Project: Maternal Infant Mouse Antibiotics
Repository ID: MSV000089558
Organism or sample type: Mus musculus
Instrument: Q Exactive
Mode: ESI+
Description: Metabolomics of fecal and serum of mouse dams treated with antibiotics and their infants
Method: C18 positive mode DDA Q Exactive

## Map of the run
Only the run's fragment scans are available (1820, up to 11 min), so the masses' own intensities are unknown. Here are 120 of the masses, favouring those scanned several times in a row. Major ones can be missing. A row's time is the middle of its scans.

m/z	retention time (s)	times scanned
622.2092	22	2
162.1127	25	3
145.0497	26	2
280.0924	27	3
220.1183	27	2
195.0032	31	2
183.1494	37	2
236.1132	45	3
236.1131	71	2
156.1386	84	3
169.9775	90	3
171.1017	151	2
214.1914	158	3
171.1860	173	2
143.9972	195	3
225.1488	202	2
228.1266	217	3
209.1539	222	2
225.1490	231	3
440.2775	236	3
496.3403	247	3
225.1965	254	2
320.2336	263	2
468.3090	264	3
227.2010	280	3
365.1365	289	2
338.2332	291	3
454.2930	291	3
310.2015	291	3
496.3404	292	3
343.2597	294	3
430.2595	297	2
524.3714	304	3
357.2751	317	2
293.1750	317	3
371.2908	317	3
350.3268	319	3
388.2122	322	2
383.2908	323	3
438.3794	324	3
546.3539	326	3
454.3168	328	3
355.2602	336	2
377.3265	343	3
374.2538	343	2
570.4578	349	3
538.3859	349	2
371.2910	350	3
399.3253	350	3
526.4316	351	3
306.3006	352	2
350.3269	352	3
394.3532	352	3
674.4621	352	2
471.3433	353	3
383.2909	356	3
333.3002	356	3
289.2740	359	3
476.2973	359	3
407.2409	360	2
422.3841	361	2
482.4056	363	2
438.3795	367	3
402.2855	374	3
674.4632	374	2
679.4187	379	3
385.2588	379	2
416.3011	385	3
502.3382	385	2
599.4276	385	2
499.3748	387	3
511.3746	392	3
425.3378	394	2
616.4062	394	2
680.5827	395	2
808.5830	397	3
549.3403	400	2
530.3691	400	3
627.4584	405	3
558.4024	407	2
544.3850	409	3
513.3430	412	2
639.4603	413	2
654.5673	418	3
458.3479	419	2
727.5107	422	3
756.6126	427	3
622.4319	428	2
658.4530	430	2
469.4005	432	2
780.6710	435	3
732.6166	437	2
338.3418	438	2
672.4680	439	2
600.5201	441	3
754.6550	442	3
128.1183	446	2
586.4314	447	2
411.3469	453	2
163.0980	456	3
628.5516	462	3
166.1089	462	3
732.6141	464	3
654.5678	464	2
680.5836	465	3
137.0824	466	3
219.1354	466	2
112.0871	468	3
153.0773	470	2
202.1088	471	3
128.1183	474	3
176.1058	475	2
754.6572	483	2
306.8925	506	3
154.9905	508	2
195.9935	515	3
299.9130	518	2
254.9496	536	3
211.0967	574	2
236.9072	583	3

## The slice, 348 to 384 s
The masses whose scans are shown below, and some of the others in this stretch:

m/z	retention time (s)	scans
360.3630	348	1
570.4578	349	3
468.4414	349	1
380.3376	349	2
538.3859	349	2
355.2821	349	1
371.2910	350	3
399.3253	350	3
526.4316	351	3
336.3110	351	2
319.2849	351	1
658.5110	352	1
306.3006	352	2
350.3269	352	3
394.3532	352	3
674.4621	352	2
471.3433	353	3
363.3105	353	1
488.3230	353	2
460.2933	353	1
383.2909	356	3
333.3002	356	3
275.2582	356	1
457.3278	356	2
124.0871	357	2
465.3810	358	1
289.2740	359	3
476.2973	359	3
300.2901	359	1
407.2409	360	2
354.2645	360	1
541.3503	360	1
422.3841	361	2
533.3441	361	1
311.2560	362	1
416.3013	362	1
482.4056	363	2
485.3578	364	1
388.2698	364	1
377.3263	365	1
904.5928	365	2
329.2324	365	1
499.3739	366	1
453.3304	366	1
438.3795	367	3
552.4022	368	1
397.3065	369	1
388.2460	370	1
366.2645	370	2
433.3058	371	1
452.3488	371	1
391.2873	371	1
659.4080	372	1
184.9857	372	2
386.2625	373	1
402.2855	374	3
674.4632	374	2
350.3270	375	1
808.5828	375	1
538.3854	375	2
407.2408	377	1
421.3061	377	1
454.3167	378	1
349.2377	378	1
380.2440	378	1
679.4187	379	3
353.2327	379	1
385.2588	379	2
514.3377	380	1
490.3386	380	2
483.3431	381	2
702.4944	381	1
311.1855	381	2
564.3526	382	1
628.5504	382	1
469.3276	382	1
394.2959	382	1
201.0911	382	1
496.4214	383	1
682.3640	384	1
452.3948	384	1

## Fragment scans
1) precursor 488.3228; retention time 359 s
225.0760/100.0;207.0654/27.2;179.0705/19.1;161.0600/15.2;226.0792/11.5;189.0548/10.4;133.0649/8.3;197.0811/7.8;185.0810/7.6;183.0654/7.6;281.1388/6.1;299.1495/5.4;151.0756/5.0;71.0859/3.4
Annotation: Ion C25H46NO8+, likely [M+NH4]+ of C25H42O8; structure open. A better scan would help confirm this. Confidence 0.86.
Peak formulas, by exact mass:
133.0649 C9H9O+
151.0756 C9H11O2+
161.0600 C10H9O2+
179.0705 C10H11O3+
183.0654 C9H11O4+
185.0810 C9H13O4+
189.0548 C11H9O3+
197.0811 C10H13O4+
207.0654 C11H11O4+
225.0760 C11H13O5+
299.1495 C15H23O6+

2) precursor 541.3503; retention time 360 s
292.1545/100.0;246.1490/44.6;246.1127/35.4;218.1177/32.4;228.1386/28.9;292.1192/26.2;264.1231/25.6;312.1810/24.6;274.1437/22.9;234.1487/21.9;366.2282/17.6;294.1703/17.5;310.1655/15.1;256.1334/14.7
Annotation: Ion C28H49N2O8+, likely [M+NH4]+ of C28H45NO8; structure open. Confidence 0.74.
Peak formulas, by exact mass:
218.1177 C13H16NO2+
228.1386 C15H18NO+
234.1487 C14H20NO2+
246.1127 C14H16NO3+
246.1490 C15H20NO2+
256.1334 C16H18NO2+
264.1231 C14H18NO4+
274.1437 C16H20NO3+
292.1192 C15H18NO5+
292.1545 C16H22NO4+
294.1703 C16H24NO4+
310.1655 C16H24NO5+
312.1810 C16H26NO5+
366.2282 C20H32NO5+

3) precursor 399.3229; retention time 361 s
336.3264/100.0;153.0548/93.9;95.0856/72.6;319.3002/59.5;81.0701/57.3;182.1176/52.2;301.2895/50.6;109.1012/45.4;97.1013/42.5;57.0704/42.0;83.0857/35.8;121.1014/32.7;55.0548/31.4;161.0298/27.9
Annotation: Fragments with one fitting formula: 153.0548 C8H9O3+, 121.1014 C9H13+, 109.1012 C8H13+, 97.1013 C7H13+, 95.0856 C7H11+, 83.0857 C6H11+, 81.0701 C6H9+, 57.0704 C4H9+, 55.0548 C4H7+. No confident formula. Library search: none.

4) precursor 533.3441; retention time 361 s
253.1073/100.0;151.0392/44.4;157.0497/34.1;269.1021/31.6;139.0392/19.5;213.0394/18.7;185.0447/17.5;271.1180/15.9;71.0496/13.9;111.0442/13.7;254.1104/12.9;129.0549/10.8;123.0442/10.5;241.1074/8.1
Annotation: Fragments with one fitting formula: 157.0497 C7H9O4+, 139.0392 C7H7O3+, 129.0549 C6H9O3+, 123.0442 C7H7O2+, 111.0442 C6H7O2+, 71.0496 C4H7O+. No confident formula. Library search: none.

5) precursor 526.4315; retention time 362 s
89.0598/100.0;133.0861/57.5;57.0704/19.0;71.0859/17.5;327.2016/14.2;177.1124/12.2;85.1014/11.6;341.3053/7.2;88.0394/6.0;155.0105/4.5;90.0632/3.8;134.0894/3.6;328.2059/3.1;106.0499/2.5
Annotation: Tentatively CCCCCCCCCCCCCOCCOCCOCCOCCOCCOCCOCCO or a related isomer (C27H56O8, [M+NH4]+). Confidence 0.68. Likely class: Organooxygen compounds.
Peak formulas, by exact mass:
57.0704 C4H9+
71.0859 C5H11+
85.1014 C6H13+
327.2016 C14H31O8+

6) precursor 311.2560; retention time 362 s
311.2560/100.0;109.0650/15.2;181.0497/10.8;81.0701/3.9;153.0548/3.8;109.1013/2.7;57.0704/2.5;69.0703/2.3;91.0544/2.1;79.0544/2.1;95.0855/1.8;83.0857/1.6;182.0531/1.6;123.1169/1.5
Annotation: Composition C17H36NaO3+; not identified further. This ion alone may not settle the call.

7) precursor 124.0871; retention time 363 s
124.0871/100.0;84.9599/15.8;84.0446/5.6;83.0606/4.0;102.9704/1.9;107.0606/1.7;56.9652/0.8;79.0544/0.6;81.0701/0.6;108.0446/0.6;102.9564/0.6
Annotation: Ion formula probably C6H10N3+. The call may need more than this one scan.

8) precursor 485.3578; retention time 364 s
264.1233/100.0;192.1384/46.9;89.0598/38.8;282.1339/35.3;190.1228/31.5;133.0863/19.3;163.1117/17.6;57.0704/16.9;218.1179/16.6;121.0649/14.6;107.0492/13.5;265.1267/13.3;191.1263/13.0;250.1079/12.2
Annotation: Fragments with one fitting formula: 163.1117 C11H15O+, 133.0863 C6H13O3+, 121.0649 C8H9O+, 107.0492 C7H7O+, 89.0598 C4H9O2+, 57.0704 C4H9+. Possible markers: 133.0863 (polyethylene glycol unit), 89.0598 (polyethylene glycol unit). No confident formula. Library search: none.

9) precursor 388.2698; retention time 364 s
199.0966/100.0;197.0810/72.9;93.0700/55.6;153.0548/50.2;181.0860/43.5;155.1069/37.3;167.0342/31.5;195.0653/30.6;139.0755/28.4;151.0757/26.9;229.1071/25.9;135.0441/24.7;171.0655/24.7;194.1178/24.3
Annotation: Ranked ion formulas (unconfirmed): C20H38NO6+, score 0.87. Under C20H38NO6+: peaks explained: 229.1071 C11H17O5+, 199.0966 C10H15O4+, 197.0810 C10H13O4+, 195.0653 C10H11O4+, 194.1178 C11H16NO2+, 181.0860 C10H13O3+, 171.0655 C8H11O4+, 167.0342 C8H7O4+, 155.1069 C9H15O2+, 153.0548 C8H9O3+, 151.0757 C9H11O2+, 139.0755 C8H11O2+, 135.0441 C8H7O2+, 93.0700 C7H9+. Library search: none.

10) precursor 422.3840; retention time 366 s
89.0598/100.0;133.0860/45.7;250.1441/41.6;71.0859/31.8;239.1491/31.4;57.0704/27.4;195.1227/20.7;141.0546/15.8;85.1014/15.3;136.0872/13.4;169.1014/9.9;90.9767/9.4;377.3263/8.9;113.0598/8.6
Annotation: Tentatively 2-[2-[2-(2-pentadecoxyethoxy)ethoxy]ethoxy]ethanol, CCCCCCCCCCCCCCCOCCOCCOCCOCCO or a related isomer (C23H48O5, [M+NH4]+). Confidence 0.53. Likely class: Organooxygen compounds.
Peak formulas, by exact mass:
57.0704 C4H9+
71.0859 C5H11+
85.1014 C6H13+
113.0598 C6H9O2+
195.1227 C8H19O5+
377.3263 C21H45O5+ (loss of C2H7N)

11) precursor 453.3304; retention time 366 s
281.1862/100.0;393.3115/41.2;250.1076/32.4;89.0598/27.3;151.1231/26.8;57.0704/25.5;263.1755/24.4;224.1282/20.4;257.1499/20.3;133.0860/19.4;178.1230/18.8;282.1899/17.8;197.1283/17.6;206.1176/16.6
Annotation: Fragments with one fitting formula: 151.1231 C9H15N2+, 133.0860 C6H13O3+, 89.0598 C4H9O2+, 57.0704 C4H9+. Possible markers: 133.0860 (polyethylene glycol unit), 89.0598 (polyethylene glycol unit). No confident formula. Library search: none.

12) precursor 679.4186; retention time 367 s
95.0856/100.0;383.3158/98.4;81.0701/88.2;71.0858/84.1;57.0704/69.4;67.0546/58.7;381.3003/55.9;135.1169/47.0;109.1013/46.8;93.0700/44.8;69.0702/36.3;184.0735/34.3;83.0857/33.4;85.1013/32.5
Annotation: Ranked ion formulas (unconfirmed): C34H64O11P+, score 0.51; C39H60NaO8+, score 0.15. The first would be C34H63O11P as [M+H]+. Under C34H64O11P+: peaks explained: 383.3158 C23H43O4+, 381.3003 C23H41O4+, 135.1169 C10H15+, 109.1013 C8H13+, 95.0856 C7H11+, 93.0700 C7H9+, 85.1013 C6H13+, 83.0857 C6H11+, 81.0701 C6H9+, 71.0858 C5H11+, 69.0702 C5H9+, 67.0546 C5H7+, 57.0704 C4H9+. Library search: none.

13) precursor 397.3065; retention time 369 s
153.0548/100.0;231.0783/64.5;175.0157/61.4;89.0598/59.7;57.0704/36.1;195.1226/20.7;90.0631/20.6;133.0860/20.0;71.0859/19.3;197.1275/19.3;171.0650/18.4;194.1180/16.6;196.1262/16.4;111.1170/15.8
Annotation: Fragments with one fitting formula: 153.0548 C8H9O3+, 133.0860 C6H13O3+, 111.1170 C8H15+, 89.0598 C4H9O2+, 71.0859 C5H11+, 57.0704 C4H9+. Possible markers: 133.0860 (polyethylene glycol unit), 89.0598 (polyethylene glycol unit). No confident formula. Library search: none.

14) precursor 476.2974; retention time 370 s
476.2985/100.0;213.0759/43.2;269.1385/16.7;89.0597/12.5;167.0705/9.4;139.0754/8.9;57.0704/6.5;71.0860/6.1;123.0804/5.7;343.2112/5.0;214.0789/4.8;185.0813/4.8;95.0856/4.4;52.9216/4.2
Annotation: Ion formula probably C25H43NNaO6+. A better scan would help confirm this. Confidence 0.65.
Peak formulas, by exact mass:
57.0704 C4H9+
71.0860 C5H11+
95.0856 C7H11+
123.0804 C8H11O+
139.0754 C8H11O2+
167.0705 C9H11O3+
185.0813 C9H13O4+
213.0759 C10H13O5+
269.1385 C14H21O5+
343.2112 C18H31O6+
476.2985 C25H43NNaO6+ precursor

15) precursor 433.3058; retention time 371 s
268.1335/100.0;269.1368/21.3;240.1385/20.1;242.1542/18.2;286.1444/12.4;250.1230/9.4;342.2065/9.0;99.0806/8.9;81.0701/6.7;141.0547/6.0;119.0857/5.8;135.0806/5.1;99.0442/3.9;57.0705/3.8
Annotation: Ion formula probably C25H41N2O4+. The call may need more than this one scan. Some main peaks are unassigned, so the spectrum may be mixed.

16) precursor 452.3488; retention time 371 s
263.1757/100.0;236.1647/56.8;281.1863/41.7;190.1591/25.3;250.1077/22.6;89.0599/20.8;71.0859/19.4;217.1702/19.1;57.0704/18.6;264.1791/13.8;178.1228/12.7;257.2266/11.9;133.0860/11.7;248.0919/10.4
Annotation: Fragments with one fitting formula: 133.0860 C6H13O3+, 89.0599 C4H9O2+, 71.0859 C5H11+, 57.0704 C4H9+. Possible markers: 89.0599 (polyethylene glycol unit). No confident formula. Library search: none.

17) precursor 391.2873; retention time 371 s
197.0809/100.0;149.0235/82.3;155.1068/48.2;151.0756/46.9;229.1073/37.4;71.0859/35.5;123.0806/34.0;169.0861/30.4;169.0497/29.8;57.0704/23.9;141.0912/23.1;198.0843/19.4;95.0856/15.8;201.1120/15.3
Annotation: Fragments with one fitting formula: 169.0497 C8H9O4+, 155.1068 C9H15O2+, 151.0756 C9H11O2+, 141.0912 C8H13O2+, 123.0806 C8H11O+, 95.0856 C7H11+, 71.0859 C5H11+, 57.0704 C4H9+. Ranked ion formulas (unconfirmed): C21H43O4S+, score 0.10. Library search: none.

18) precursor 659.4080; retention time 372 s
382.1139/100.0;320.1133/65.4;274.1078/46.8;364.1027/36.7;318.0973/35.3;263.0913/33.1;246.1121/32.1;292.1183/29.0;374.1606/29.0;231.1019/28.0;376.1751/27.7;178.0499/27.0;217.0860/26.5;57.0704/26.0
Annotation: Fragments with one fitting formula: 57.0704 C4H9+. No confident formula. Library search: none.

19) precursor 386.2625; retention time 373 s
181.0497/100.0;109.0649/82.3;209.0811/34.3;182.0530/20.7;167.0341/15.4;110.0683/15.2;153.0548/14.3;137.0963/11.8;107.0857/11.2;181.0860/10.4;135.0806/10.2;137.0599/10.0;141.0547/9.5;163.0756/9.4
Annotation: Fragments with one fitting formula: 153.0548 C8H9O3+, 141.0547 C7H9O3+, 137.0963 C9H13O+, 137.0599 C8H9O2+, 135.0806 C9H11O+, 109.0649 C7H9O+, 107.0857 C8H11+. No confident formula. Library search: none.

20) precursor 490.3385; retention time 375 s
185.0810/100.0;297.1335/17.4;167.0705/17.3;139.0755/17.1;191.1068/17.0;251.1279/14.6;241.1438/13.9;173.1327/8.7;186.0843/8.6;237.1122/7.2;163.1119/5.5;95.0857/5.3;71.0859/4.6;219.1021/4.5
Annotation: Ion C25H48NO8+, likely [M+NH4]+ of C25H44O8; structure open. Confidence 0.78.
Peak formulas, by exact mass:
71.0859 C5H11+
95.0857 C7H11+
139.0755 C8H11O2+
163.1119 C11H15O+
167.0705 C9H11O3+
173.1327 C13H17+
185.0810 C9H13O4+
191.1068 C12H15O2+
219.1021 C13H15O3+
237.1122 C13H17O4+
241.1438 C13H21O4+
251.1279 C14H19O4+

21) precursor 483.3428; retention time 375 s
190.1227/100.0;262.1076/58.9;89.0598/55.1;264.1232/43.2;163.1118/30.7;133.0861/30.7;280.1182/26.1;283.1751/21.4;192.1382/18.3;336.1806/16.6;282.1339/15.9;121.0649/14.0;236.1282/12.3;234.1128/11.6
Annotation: Fragments with one fitting formula: 163.1118 C11H15O+, 133.0861 C6H13O3+, 121.0649 C8H9O+, 89.0598 C4H9O2+. Possible markers: 133.0861 (polyethylene glycol unit), 89.0598 (polyethylene glycol unit). Ranked ion formulas (unconfirmed): C26H47N2O6+, score 0.39. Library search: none.

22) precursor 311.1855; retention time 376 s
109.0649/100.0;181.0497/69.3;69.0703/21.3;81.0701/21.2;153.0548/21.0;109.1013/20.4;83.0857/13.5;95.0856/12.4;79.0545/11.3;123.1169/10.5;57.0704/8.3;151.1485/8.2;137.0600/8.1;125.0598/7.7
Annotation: Ion C17H27O5+, likely [M+H]+ of C17H26O5; structure open. Confidence 0.86.
Peak formulas, by exact mass:
57.0704 C4H9+
69.0703 C5H9+
79.0545 C6H7+
81.0701 C6H9+
83.0857 C6H11+
95.0856 C7H11+
109.0649 C7H9O+
109.1013 C8H13+
123.1169 C9H15+
125.0598 C7H9O2+
137.0600 C8H9O2+
151.1485 C11H19+
153.0548 C8H9O3+
181.0497 C9H9O4+
Ranked candidates for C17H26O5 [M+H]+:
CC(C)COC(=O)C1=C(C(=O)OCC(C)C)C2(C)CCC1O2, p=0.10
dibutyl 3-oxatricyclo[3.2.1.02,4]octane-6,7-dicarboxylate, CCCCOC(=O)C1C2CC(C3OC23)C1C(=O)OCCCC, p=0.05
something else, p=0.85

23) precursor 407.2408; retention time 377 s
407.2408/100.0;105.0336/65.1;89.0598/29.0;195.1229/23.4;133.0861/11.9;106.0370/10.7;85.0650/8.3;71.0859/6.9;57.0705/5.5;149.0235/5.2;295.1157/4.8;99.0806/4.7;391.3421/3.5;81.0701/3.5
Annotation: Ion formula probably C21H36NaO6+. This ion alone may not settle the call. Confidence 0.74.
Peak formulas, by exact mass:
57.0705 C4H9+
71.0859 C5H11+
81.0701 C6H9+
85.0650 C5H9O+
99.0806 C6H11O+
105.0336 C7H5O+
149.0235 C8H5O3+
195.1229 C8H19O5+
295.1157 C13H20NaO6+
407.2408 C21H36NaO6+ precursor

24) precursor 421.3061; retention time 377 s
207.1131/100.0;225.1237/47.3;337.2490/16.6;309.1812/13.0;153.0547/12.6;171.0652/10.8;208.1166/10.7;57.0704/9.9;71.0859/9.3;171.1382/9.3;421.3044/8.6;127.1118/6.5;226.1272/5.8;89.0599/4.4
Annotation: Ranked ion formulas (unconfirmed): C24H41N2O4+, score 0.75. The first would be C24H40N2O4 as [M+H]+. Under C24H41N2O4+: fragment formulas: 337.2490 C19H33N2O3+, 309.1812 C16H25N2O4+, 225.1237 C11H17N2O3+, 207.1131 C11H15N2O2+, 171.1382 C10H19O2+, 171.0652 C8H11O4+, 153.0547 C8H9O3+, 127.1118 C8H15O+, 71.0859 C5H11+, 57.0704 C4H9+. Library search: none.

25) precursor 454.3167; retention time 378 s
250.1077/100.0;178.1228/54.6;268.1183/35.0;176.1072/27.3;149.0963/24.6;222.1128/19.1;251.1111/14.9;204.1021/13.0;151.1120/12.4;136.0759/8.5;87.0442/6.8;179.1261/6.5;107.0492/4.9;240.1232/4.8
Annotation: Ion formula probably C25H44NO6+. This ion alone may not settle the call. Confidence 0.58.
Peak formulas, by exact mass:
87.0442 C4H7O2+
107.0492 C7H7O+
136.0759 C8H10NO+
149.0963 C10H13O+
151.1120 C10H15O+
176.1072 C11H14NO+
178.1228 C11H16NO+
204.1021 C12H14NO2+
222.1128 C12H16NO3+
240.1232 C12H18NO4+
268.1183 C13H18NO5+

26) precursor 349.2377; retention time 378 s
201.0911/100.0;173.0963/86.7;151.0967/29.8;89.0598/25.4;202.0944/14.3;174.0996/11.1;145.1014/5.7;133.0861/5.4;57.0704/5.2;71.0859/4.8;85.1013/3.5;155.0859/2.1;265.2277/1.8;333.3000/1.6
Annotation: Ion C21H33O4+, likely [M+H]+ of C21H32O4; structure open. Confidence 0.94.
Peak formulas, by exact mass:
57.0704 C4H9+
71.0859 C5H11+
145.1014 C11H13+
151.0967 C6H15O4+
173.0963 C12H13O+

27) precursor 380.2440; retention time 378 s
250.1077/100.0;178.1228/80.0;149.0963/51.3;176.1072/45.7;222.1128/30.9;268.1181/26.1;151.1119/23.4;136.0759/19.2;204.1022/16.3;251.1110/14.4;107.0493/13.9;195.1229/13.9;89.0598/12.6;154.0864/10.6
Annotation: Ion C21H34NO5+, likely [M+H]+ of C21H33NO5; structure open. Confidence 0.86.
Peak formulas, by exact mass:
107.0493 C7H7O+
136.0759 C8H10NO+
149.0963 C10H13O+
151.1119 C10H15O+
154.0864 C8H12NO2+
176.1072 C11H14NO+
178.1228 C11H16NO+
195.1229 C8H19O5+
204.1022 C12H14NO2+
222.1128 C12H16NO3+
250.1077 C13H16NO4+
268.1181 C13H18NO5+

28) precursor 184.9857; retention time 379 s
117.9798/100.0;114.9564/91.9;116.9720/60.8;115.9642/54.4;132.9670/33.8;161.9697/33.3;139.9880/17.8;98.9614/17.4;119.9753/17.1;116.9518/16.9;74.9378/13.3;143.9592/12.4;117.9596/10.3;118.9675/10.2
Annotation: Reads as inorganic or metal-containing ion. Confidence 0.80.

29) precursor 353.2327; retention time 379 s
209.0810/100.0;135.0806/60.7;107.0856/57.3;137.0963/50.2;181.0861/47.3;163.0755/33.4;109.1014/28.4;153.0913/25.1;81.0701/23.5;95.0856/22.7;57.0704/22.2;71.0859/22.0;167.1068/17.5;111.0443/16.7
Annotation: Ion C20H33O5+, likely [M+H]+ of C20H32O5; structure open. Confidence 0.71.
Peak formulas, by exact mass:
57.0704 C4H9+
71.0859 C5H11+
81.0701 C6H9+
95.0856 C7H11+
107.0856 C8H11+
109.1014 C8H13+
111.0443 C6H7O2+
135.0806 C9H11O+
137.0963 C9H13O+
153.0913 C9H13O2+
163.0755 C10H11O2+
167.1068 C10H15O2+
181.0861 C10H13O3+
209.0810 C11H13O4+

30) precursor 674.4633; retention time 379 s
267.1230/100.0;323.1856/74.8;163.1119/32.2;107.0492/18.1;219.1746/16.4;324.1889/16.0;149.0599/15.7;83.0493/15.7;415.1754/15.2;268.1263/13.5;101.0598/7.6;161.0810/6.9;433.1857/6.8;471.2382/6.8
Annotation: Likely CC(C)(C)c1cc(CCC(=O)OCC(CO)(CO)COC(=O)CCc2cc(C(C)(C)C)c(O)c(C(C)(C)C)c2)cc(C(C)(C)C)c1O (C39H60O8, [M+NH4]+). Confidence 0.75. Likely class: Benzene and substituted derivatives.
Peak formulas, by exact mass:
83.0493 C5H7O+
101.0598 C5H9O2+
107.0492 C7H7O+ hydroxybenzyl
149.0599 C9H9O2+
161.0810 C7H13O4+
163.1119 C11H15O+
219.1746 C15H23O+ (piece *Cc1cc(C(C)(C)C)c(O)c(C(C)(C)C)c1)
267.1230 C14H19O5+
323.1856 C18H27O5+
433.1857 C23H29O8+
Ranked candidates for C39H60O8 [M+NH4]+:
CC(C)(C)c1cc(CCC(=O)OCC(CO)(CO)COC(=O)CCc2cc(C(C)(C)C)c(O)c(C(C)(C)C)c2)cc(C(C)(C)C)c1O, p=0.75
something else, p=0.25

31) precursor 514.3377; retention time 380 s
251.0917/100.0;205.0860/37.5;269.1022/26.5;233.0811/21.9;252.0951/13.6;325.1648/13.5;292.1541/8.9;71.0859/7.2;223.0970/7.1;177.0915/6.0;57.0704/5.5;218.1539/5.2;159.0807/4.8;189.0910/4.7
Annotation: Ion formula probably C27H48NO8+. The call may need more than this one scan. Confidence 0.68.
Peak formulas, by exact mass:
57.0704 C4H9+
71.0859 C5H11+
159.0807 C11H11O+
177.0915 C11H13O2+
189.0910 C12H13O2+
205.0860 C12H13O3+
218.1539 C14H20NO+
223.0970 C12H15O4+
233.0811 C13H13O4+
251.0917 C13H15O5+
269.1022 C13H17O6+
325.1648 C17H25O6+

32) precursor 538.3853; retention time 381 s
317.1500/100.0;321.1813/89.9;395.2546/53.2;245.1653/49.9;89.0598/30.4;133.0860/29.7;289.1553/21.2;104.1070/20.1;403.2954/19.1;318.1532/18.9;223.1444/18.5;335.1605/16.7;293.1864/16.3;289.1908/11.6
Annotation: Fragments with one fitting formula: 133.0860 C6H13O3+, 104.1070 C5H14NO+, 89.0598 C4H9O2+. Possible markers: 133.0860 (polyethylene glycol unit), 104.1070 (choline), 89.0598 (polyethylene glycol unit). Ranked ion formulas (unconfirmed): C29H52N3O6+, score 0.16. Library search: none.

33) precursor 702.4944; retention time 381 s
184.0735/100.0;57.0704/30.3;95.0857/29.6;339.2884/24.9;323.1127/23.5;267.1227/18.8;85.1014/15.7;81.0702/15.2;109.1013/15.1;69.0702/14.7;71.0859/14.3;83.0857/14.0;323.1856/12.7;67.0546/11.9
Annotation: Fragments with one fitting formula: 109.1013 C8H13+, 95.0857 C7H11+, 85.1014 C6H13+, 83.0857 C6H11+, 81.0702 C6H9+, 71.0859 C5H11+, 69.0702 C5H9+, 67.0546 C5H7+, 57.0704 C4H9+. No confident formula. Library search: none.

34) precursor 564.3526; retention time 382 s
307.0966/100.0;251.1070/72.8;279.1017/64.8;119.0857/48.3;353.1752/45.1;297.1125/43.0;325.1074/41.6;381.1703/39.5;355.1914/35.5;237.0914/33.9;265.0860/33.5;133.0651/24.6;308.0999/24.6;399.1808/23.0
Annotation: Fragments with one fitting formula: 119.0857 C9H11+. No confident formula. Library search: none.

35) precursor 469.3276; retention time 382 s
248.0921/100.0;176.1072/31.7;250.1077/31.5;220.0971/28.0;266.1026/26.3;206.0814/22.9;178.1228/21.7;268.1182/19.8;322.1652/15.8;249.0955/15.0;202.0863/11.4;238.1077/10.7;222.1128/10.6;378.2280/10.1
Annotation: Ion formula probably C28H46NaO4+. A better scan would help confirm this. Some main peaks are unassigned, so the spectrum may be mixed.

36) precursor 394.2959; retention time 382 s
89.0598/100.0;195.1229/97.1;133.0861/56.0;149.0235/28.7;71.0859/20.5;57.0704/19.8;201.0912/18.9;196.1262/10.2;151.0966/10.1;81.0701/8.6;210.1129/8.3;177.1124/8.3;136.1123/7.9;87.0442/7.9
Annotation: Fragments with one fitting formula: 151.0966 C6H15O4+, 136.1123 C9H14N+, 133.0861 C6H13O3+, 89.0598 C4H9O2+, 87.0442 C4H7O2+, 81.0701 C6H9+, 71.0859 C5H11+, 57.0704 C4H9+. Possible markers: 133.0861 (polyethylene glycol unit), 89.0598 (polyethylene glycol unit). No confident formula. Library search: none.

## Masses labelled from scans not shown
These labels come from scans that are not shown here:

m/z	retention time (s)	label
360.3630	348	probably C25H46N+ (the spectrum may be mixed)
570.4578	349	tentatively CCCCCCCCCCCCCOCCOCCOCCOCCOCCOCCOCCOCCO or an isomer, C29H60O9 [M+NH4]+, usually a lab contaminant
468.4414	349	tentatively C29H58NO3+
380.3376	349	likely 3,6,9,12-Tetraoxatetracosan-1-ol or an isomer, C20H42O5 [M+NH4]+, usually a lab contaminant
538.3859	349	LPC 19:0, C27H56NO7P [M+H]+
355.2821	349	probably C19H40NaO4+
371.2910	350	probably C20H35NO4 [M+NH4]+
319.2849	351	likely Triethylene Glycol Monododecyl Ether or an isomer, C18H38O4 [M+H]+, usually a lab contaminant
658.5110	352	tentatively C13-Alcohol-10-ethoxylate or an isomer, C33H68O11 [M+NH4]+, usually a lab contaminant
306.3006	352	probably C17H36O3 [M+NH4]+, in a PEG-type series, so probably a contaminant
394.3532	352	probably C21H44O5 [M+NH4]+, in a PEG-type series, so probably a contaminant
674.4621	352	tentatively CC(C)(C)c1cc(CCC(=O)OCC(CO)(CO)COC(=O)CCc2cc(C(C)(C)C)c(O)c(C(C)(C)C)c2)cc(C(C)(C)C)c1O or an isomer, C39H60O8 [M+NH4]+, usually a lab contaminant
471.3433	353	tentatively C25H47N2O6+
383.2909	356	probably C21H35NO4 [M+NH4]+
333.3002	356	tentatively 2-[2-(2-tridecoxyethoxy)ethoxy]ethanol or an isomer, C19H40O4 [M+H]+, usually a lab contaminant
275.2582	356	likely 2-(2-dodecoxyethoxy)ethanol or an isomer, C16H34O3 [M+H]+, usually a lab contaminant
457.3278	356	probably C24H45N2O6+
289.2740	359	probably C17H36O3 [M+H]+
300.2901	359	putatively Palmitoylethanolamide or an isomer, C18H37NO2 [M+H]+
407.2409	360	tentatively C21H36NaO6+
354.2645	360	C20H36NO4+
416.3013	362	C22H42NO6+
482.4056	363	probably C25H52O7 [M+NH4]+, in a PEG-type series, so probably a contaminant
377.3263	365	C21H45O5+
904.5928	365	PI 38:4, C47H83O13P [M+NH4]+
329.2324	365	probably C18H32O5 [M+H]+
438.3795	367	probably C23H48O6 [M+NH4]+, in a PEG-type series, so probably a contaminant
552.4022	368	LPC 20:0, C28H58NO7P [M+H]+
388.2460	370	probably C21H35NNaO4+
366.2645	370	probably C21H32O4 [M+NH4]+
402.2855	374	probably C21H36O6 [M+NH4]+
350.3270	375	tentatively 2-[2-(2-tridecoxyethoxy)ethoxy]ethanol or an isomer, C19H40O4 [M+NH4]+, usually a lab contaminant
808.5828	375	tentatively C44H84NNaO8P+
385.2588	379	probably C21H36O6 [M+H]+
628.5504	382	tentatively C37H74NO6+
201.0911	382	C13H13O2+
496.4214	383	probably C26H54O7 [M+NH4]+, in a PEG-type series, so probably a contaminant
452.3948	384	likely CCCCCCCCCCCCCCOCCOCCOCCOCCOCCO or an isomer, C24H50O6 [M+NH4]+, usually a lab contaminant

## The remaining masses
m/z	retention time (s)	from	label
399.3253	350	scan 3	no label
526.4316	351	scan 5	tentatively CCCCCCCCCCCCCOCCOCCOCCOCCOCCOCCOCCO or an isomer, C27H56O8 [M+NH4]+, usually a lab contaminant
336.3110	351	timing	probably [M+NH4]+ of the molecule that gives 319.2849 (likely Triethylene Glycol Monododecyl Ether or an isomer), usually a lab contaminant
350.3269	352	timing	probably [M+NH4]+ of the molecule that gives 333.3002 (tentatively 2-[2-(2-tridecoxyethoxy)ethoxy]ethanol or an isomer), usually a lab contaminant
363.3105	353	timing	probably [M+H]+ of the molecule that gives 380.3376 (likely 3,6,9,12-Tetraoxatetracosan-1-ol or an isomer), usually a lab contaminant
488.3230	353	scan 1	probably C25H42O8 [M+NH4]+
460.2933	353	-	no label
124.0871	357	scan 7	tentatively C6H10N3+
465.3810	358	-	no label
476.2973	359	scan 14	tentatively C25H43NNaO6+
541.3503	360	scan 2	probably C28H45NO8 [M+NH4]+
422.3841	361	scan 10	tentatively 2-[2-[2-(2-pentadecoxyethoxy)ethoxy]ethoxy]ethanol or an isomer, C23H48O5 [M+NH4]+, usually a lab contaminant
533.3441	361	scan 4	no label
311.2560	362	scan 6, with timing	probably [M+Na]+ of the molecule that gives 289.2740 (C17H36O3)
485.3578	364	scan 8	no label
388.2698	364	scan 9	no label
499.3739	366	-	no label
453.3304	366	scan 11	no label
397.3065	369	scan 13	no label
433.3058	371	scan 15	tentatively C25H41N2O4+ (the spectrum may be mixed)
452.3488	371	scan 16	no label
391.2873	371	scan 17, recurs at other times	no label (perhaps background, or a peak's tail)
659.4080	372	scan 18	no label
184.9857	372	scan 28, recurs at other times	probably an inorganic or metal-containing ion (perhaps background, or a peak's tail)
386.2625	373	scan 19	no label
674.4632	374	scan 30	likely CC(C)(C)c1cc(CCC(=O)OCC(CO)(CO)COC(=O)CCc2cc(C(C)(C)C)c(O)c(C(C)(C)C)c2)cc(C(C)(C)C)c1O, C39H60O8 [M+NH4]+, usually a lab contaminant
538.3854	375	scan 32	no label
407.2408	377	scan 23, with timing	probably [M+Na]+ of the molecule that gives 385.2588 (C21H36O6)
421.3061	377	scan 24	no label
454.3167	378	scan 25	tentatively C25H44NO6+
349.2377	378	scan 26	probably C21H32O4 [M+H]+
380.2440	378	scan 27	probably C21H33NO5 [M+H]+
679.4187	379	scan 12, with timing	probably [M+Na]+ of the molecule that gives 674.4632 (C39H60O8), usually a lab contaminant
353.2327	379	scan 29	probably C20H32O5 [M+H]+
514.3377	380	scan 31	tentatively C27H48NO8+
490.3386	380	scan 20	probably C25H44O8 [M+NH4]+
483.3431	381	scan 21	no label
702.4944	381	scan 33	no label
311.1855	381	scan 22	probably C17H26O5 [M+H]+
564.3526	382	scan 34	no label
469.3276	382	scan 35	tentatively C28H46NaO4+ (the spectrum may be mixed)
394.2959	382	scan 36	no label
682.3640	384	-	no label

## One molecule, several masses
- At 349 s, 2 masses probably come from one molecule, likely 3,6,9,12-Tetraoxatetracosan-1-ol or an isomer (C20H42O5), usually a lab contaminant: 380.3376 [M+NH4]+ and 363.3105 [M+H]+.
- At 351 s, 2 masses probably come from one molecule, likely Triethylene Glycol Monododecyl Ether or an isomer (C18H38O4), usually a lab contaminant: 319.2849 [M+H]+ and 336.3110 [M+NH4]+.
- At 356 s, 2 masses probably come from one molecule, tentatively 2-[2-(2-tridecoxyethoxy)ethoxy]ethanol or an isomer (C19H40O4), usually a lab contaminant: 333.3002 [M+H]+ and 350.3269 [M+NH4]+.
- At 359 s, 2 masses probably come from one molecule, C17H36O3: 289.2740 [M+H]+ and 311.2560 [M+Na]+.
- At 374 s, 2 masses probably come from one molecule, likely CC(C)(C)c1cc(CCC(=O)OCC(CO)(CO)COC(=O)CCc2cc(C(C)(C)C)c(O)c(C(C)(C)C)c2)cc(C(C)(C)C)c1O (C39H60O8), usually a lab contaminant: 674.4632 [M+NH4]+ and 679.4187 [M+Na]+.
- At 379 s, 2 masses probably come from one molecule, C21H36O6: 385.2588 [M+H]+ and 407.2408 [M+Na]+.